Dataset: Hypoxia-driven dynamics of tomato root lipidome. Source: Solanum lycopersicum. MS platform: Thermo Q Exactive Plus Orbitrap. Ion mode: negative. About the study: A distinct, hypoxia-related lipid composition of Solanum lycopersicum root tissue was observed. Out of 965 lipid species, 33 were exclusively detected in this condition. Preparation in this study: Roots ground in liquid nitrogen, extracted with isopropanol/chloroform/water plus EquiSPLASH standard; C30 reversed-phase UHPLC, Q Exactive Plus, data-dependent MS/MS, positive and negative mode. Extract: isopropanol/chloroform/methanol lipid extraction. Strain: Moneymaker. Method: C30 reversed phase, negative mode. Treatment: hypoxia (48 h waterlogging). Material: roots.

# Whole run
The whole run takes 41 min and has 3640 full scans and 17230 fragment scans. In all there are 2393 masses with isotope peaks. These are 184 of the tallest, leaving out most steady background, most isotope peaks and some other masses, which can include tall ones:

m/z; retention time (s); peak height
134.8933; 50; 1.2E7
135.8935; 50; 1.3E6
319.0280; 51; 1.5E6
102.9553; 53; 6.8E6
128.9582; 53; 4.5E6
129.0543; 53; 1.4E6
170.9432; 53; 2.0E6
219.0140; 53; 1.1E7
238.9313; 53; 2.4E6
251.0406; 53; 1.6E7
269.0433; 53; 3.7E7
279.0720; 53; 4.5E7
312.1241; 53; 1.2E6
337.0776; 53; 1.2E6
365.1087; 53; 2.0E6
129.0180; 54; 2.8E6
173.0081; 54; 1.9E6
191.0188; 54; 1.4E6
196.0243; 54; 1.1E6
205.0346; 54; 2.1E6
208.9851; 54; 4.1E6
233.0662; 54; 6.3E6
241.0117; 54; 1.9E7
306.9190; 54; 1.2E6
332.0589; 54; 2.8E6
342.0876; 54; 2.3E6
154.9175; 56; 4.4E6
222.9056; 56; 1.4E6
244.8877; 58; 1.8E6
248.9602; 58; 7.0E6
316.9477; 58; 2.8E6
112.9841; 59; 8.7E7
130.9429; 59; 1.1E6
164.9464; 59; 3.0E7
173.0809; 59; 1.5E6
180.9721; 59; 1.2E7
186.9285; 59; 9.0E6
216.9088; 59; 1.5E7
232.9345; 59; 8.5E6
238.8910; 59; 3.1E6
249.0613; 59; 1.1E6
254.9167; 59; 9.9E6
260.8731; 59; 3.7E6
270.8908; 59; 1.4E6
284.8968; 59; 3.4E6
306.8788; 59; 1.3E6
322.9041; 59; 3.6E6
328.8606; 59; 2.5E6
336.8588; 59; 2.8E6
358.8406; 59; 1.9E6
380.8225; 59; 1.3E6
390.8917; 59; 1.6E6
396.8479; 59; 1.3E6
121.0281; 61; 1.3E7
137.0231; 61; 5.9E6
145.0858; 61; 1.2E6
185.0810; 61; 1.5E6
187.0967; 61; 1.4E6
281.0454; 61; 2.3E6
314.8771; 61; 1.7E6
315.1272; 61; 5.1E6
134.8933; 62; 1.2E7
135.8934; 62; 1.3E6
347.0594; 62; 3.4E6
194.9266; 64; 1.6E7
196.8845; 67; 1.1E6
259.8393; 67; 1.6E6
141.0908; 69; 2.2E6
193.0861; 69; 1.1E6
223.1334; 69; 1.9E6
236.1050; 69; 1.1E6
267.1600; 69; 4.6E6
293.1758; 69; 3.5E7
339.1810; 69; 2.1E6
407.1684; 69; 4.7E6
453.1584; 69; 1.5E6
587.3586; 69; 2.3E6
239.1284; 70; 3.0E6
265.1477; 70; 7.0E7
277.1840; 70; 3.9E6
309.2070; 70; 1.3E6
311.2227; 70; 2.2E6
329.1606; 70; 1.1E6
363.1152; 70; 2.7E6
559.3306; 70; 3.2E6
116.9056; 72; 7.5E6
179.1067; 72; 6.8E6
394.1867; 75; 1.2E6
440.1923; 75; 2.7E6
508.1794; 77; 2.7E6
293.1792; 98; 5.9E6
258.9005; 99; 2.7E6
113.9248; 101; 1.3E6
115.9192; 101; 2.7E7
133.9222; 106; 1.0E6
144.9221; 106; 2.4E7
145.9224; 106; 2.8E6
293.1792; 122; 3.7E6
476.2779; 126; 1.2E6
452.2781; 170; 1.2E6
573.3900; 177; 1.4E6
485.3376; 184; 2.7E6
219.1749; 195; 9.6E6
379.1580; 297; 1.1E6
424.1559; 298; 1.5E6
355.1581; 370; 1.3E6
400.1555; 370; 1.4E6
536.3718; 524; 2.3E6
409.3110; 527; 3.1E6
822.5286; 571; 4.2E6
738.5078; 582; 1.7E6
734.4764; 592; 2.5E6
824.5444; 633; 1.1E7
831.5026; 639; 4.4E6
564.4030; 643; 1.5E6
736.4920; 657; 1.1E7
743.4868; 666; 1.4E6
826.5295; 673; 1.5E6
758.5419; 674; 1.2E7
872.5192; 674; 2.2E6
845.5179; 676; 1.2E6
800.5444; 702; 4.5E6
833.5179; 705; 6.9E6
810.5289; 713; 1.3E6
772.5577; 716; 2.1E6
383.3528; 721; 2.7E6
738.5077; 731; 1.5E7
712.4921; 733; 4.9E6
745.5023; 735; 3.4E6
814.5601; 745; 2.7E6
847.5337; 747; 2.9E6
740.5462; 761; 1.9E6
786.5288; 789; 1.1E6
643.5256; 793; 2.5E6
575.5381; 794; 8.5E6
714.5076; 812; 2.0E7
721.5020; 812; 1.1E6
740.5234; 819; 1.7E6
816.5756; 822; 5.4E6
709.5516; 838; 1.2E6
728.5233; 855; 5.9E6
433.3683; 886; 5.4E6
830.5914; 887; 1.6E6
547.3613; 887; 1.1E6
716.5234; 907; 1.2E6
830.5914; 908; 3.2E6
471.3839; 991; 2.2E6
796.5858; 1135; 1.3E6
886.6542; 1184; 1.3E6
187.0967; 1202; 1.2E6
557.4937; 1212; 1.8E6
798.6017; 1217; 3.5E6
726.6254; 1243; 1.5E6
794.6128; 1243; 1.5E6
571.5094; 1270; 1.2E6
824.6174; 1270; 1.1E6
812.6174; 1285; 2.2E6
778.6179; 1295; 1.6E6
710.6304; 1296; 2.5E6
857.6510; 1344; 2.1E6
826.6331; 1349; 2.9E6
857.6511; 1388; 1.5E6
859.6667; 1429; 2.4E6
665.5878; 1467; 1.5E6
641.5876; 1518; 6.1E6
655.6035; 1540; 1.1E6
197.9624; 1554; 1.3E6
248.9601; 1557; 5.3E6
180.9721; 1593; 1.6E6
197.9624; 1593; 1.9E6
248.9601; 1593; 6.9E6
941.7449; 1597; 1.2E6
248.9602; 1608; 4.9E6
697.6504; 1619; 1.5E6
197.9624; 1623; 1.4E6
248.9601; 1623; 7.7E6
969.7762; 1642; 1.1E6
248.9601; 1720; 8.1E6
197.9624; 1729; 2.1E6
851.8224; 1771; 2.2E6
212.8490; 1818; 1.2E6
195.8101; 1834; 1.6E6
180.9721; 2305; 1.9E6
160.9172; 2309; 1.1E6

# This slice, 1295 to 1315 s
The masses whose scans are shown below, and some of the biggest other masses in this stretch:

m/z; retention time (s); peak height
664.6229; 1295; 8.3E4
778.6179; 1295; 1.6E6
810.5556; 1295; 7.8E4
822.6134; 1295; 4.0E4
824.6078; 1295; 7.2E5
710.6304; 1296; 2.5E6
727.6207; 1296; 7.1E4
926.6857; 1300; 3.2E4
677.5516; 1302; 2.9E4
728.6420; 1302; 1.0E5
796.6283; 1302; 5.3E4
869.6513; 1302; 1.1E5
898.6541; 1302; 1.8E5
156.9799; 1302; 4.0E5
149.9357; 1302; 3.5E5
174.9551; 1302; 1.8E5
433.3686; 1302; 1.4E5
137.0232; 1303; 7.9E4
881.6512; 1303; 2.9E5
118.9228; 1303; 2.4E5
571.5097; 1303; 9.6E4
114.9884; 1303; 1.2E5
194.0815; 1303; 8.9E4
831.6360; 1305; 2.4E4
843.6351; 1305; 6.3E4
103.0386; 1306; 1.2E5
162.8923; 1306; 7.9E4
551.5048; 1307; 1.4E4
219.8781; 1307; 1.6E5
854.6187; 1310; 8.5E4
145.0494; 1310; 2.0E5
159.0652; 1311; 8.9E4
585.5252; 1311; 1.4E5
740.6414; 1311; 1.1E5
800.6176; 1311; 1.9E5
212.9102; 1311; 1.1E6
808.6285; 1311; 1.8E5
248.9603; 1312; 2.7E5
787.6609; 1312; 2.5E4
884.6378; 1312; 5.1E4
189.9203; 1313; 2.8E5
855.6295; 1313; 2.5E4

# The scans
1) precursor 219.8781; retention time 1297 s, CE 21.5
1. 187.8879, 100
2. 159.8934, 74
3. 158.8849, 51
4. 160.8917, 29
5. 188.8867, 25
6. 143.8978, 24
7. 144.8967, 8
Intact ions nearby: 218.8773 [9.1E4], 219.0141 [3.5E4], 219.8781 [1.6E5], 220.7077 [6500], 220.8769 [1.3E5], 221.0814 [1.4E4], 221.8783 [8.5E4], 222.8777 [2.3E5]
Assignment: Reads as inorganic or metal-containing ion.

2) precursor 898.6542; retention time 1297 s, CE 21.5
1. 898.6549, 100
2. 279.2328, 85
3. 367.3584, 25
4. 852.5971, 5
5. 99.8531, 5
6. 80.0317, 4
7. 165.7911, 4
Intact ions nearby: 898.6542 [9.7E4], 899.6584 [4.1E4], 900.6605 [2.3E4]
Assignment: Ion C50H93NO10P-, likely [M-H]- of C50H94NO10P; structure open. Class: Glycerophospholipids.
Annotated peaks:
898.6549: precursor
367.3584: C24H47O2-
279.2328: C18H31O2-

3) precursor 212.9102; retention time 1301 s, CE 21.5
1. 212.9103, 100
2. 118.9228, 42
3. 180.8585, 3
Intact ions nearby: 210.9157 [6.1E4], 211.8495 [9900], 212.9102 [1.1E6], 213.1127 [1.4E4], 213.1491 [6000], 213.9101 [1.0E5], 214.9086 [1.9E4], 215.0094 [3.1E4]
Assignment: Reads as inorganic or metal-containing ion.

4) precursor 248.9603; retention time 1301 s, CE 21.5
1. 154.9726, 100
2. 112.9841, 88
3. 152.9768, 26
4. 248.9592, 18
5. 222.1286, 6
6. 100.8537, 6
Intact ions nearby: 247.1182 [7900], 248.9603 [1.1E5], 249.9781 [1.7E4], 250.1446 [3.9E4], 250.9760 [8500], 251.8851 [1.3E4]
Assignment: Reads as inorganic or metal-containing ion.

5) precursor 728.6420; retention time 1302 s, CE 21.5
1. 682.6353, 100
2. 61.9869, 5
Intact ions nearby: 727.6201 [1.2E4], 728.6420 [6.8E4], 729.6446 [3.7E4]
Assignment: Ion formula probably C43H86NO7-.
Annotated peaks:
682.6353: C42H84NO5-

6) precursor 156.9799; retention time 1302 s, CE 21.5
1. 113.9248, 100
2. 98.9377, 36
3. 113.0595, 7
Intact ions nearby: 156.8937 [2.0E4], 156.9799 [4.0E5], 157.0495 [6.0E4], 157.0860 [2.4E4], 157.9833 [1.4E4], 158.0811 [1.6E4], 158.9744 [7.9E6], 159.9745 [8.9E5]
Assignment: Reads as inorganic or metal-containing ion.

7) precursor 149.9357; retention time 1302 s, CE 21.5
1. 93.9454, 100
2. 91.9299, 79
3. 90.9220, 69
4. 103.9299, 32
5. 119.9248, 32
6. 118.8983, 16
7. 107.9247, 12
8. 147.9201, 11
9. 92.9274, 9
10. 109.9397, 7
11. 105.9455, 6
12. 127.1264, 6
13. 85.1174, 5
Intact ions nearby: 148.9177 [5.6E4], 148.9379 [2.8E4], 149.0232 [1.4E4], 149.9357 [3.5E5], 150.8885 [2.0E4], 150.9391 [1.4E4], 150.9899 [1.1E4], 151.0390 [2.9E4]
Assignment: Reads as inorganic or metal-containing ion.

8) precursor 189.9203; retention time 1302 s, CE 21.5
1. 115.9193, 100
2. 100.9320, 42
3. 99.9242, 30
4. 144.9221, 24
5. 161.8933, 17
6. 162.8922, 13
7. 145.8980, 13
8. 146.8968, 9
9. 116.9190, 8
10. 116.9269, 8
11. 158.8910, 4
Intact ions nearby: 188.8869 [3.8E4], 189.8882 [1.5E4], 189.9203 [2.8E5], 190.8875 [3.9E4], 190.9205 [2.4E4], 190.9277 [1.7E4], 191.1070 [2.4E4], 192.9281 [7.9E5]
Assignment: Reads as inorganic or metal-containing ion.

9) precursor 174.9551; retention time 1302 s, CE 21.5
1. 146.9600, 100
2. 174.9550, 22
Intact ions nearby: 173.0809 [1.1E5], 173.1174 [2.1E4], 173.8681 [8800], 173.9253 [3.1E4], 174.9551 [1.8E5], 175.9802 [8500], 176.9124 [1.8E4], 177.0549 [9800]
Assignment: Reads as inorganic or metal-containing ion. A better scan would help confirm this.

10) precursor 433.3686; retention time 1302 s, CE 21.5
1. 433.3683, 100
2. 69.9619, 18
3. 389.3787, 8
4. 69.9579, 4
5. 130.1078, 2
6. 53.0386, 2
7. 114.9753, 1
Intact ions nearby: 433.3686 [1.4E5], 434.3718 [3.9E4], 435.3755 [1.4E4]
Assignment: Composition C28H49O3-; not identified further.

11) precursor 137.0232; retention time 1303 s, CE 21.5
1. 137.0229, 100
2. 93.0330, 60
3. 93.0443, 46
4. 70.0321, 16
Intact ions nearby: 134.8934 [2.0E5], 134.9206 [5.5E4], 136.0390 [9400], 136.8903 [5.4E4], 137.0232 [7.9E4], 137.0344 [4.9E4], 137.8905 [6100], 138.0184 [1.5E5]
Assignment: Reads as inorganic or metal-containing ion. A better scan would help confirm this. The spectrum may be mixed.

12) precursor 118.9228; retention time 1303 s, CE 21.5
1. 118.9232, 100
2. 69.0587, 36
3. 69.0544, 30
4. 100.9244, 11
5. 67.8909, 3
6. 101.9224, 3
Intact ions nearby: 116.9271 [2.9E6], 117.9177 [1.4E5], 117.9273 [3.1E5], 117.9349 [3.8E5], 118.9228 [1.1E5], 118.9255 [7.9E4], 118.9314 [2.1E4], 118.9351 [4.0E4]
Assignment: Reads as inorganic or metal-containing ion. A better scan would help confirm this. The spectrum may be mixed.

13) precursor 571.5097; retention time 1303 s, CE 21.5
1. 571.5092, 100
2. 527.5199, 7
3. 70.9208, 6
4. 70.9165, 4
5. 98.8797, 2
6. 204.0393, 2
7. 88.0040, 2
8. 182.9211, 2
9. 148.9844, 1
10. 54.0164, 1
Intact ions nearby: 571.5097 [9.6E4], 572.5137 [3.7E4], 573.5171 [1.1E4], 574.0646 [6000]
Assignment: Reads as inorganic or metal-containing ion.

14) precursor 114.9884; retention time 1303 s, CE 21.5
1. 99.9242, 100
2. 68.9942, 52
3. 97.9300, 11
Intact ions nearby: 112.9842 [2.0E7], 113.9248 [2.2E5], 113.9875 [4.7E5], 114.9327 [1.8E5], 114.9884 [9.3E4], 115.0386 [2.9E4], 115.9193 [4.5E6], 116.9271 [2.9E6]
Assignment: Reads as inorganic or metal-containing ion. A better scan would help confirm this. The spectrum may be mixed.

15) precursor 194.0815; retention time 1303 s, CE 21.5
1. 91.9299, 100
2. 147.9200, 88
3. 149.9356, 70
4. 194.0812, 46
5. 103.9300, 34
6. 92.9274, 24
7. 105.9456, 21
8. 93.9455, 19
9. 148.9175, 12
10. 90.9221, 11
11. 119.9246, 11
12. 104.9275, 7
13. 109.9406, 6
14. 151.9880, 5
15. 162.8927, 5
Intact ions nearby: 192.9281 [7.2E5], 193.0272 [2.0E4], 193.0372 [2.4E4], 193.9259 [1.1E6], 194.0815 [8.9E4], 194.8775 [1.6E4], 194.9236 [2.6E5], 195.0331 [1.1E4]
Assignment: Reads as inorganic or metal-containing ion. The spectrum may be mixed.

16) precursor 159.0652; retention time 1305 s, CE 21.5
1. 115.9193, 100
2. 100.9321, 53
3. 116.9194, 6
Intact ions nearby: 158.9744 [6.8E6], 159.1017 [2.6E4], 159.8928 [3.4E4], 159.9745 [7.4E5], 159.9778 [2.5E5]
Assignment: Reads as inorganic or metal-containing ion. The spectrum may be mixed.

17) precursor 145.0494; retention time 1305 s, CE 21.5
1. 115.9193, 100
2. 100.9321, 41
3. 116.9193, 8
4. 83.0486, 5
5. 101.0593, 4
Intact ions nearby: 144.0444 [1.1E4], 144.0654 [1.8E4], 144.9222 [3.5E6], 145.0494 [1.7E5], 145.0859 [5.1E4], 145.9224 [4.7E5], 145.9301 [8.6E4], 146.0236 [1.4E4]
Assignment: Reads as inorganic or metal-containing ion. The spectrum may be mixed.

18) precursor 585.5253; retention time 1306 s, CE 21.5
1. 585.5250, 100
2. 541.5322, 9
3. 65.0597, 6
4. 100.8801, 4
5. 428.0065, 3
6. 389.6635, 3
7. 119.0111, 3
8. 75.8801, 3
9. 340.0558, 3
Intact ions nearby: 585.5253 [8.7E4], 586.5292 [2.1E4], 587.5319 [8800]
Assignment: Ion formula probably C39H69O3-. A better scan would help confirm this.

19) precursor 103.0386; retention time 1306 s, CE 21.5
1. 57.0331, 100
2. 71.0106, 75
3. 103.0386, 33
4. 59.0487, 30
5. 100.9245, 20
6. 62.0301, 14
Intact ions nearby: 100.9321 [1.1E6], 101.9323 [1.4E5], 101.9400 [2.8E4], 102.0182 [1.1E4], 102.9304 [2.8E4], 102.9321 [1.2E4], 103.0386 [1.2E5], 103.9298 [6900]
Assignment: Mass differences fit CO2 to 59.0487, CH2O2 to 57.0331.

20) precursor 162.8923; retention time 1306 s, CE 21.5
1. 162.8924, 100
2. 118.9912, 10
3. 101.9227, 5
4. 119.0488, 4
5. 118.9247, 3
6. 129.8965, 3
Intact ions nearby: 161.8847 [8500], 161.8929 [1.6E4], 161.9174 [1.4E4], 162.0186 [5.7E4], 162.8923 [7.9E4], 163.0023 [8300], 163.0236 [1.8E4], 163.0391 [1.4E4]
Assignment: Reads as inorganic or metal-containing ion. A better scan would help confirm this.

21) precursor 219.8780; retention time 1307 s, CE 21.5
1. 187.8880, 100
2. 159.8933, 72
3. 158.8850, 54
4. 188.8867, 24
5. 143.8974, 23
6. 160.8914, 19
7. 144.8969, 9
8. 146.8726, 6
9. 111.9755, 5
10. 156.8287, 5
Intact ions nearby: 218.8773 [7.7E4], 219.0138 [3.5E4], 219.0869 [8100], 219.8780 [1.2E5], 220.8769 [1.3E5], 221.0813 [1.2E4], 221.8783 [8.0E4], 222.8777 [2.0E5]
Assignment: Reads as inorganic or metal-containing ion.

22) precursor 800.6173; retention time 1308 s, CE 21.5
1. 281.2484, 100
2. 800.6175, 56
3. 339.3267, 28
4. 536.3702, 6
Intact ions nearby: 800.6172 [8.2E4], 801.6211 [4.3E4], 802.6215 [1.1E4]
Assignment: Ion C45H87NO8P-, likely [M-H]- of C45H88NO8P; structure open. Class: Glycerophospholipids.
Annotated peaks:
800.6175: precursor
536.3702: C27H55NO7P-
339.3267: C22H43O2-
281.2484: C18H33O2-

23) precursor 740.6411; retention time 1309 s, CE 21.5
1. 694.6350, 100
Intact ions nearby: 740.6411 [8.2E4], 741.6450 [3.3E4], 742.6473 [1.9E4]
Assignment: Composition C44H86NO7-; not identified further. Class: Sphingolipids.
Annotated peaks:
694.6350: C43H84NO5-

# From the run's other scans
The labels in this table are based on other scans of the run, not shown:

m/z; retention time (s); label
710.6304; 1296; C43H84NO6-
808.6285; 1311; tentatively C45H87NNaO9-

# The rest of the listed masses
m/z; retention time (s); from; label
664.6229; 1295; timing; probably [M-H]- of the molecule that gives 710.6304 (C42H83NO4)
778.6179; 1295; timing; probably [M+HCOO+HCOONa]- of the molecule that gives 710.6304 (C42H83NO4)
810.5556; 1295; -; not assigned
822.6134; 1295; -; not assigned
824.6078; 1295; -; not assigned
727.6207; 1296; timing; probably [M+NO3]- of the molecule that gives 710.6304 (C42H83NO4)
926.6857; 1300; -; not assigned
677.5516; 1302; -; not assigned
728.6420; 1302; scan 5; tentatively C43H86NO7-
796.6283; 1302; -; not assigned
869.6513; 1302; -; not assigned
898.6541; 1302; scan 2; probably C50H94NO10P [M-H]-
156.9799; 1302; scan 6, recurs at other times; probably an inorganic or metal-containing ion (perhaps background, or a peak's tail)
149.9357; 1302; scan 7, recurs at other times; probably an inorganic or metal-containing ion (perhaps background, or a peak's tail)
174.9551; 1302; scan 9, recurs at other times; probably an inorganic or metal-containing ion (perhaps background, or a peak's tail)
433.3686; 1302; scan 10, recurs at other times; probably C28H49O3- (perhaps background, or a peak's tail)
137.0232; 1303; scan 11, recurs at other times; probably an inorganic or metal-containing ion (perhaps background, or a peak's tail)
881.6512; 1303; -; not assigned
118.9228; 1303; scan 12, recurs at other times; probably an inorganic or metal-containing ion (perhaps background, or a peak's tail)
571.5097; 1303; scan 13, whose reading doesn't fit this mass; not assigned
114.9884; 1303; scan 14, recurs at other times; probably an inorganic or metal-containing ion (perhaps background, or a peak's tail)
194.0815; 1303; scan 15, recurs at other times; probably an inorganic or metal-containing ion (perhaps background, or a peak's tail)
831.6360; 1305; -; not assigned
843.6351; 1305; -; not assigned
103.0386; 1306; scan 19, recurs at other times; not assigned (perhaps background, or a peak's tail)
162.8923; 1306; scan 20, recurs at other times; probably an inorganic or metal-containing ion (perhaps background, or a peak's tail)
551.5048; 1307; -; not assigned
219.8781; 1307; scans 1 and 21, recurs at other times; probably an inorganic or metal-containing ion (perhaps background, or a peak's tail)
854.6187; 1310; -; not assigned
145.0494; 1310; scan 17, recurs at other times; probably an inorganic or metal-containing ion (perhaps background, or a peak's tail)
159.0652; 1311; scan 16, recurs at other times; probably an inorganic or metal-containing ion (perhaps background, or a peak's tail)
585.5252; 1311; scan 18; tentatively C39H69O3-
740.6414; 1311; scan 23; C44H86NO7-
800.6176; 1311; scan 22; probably C45H88NO8P [M-H]-
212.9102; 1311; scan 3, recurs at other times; probably an inorganic or metal-containing ion (perhaps background, or a peak's tail)
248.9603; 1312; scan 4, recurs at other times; probably an inorganic or metal-containing ion (perhaps background, or a peak's tail)
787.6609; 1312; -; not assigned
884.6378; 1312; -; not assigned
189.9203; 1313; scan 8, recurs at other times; probably an inorganic or metal-containing ion (perhaps background, or a peak's tail)
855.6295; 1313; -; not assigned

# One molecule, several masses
- At 1296 s, 4 masses probably come from one molecule, C42H83NO4: 710.6304 [M+HCOO]-, 664.6229 [M-H]-, 727.6207 [M+NO3]- and 778.6179 [M+HCOO+HCOONa]-.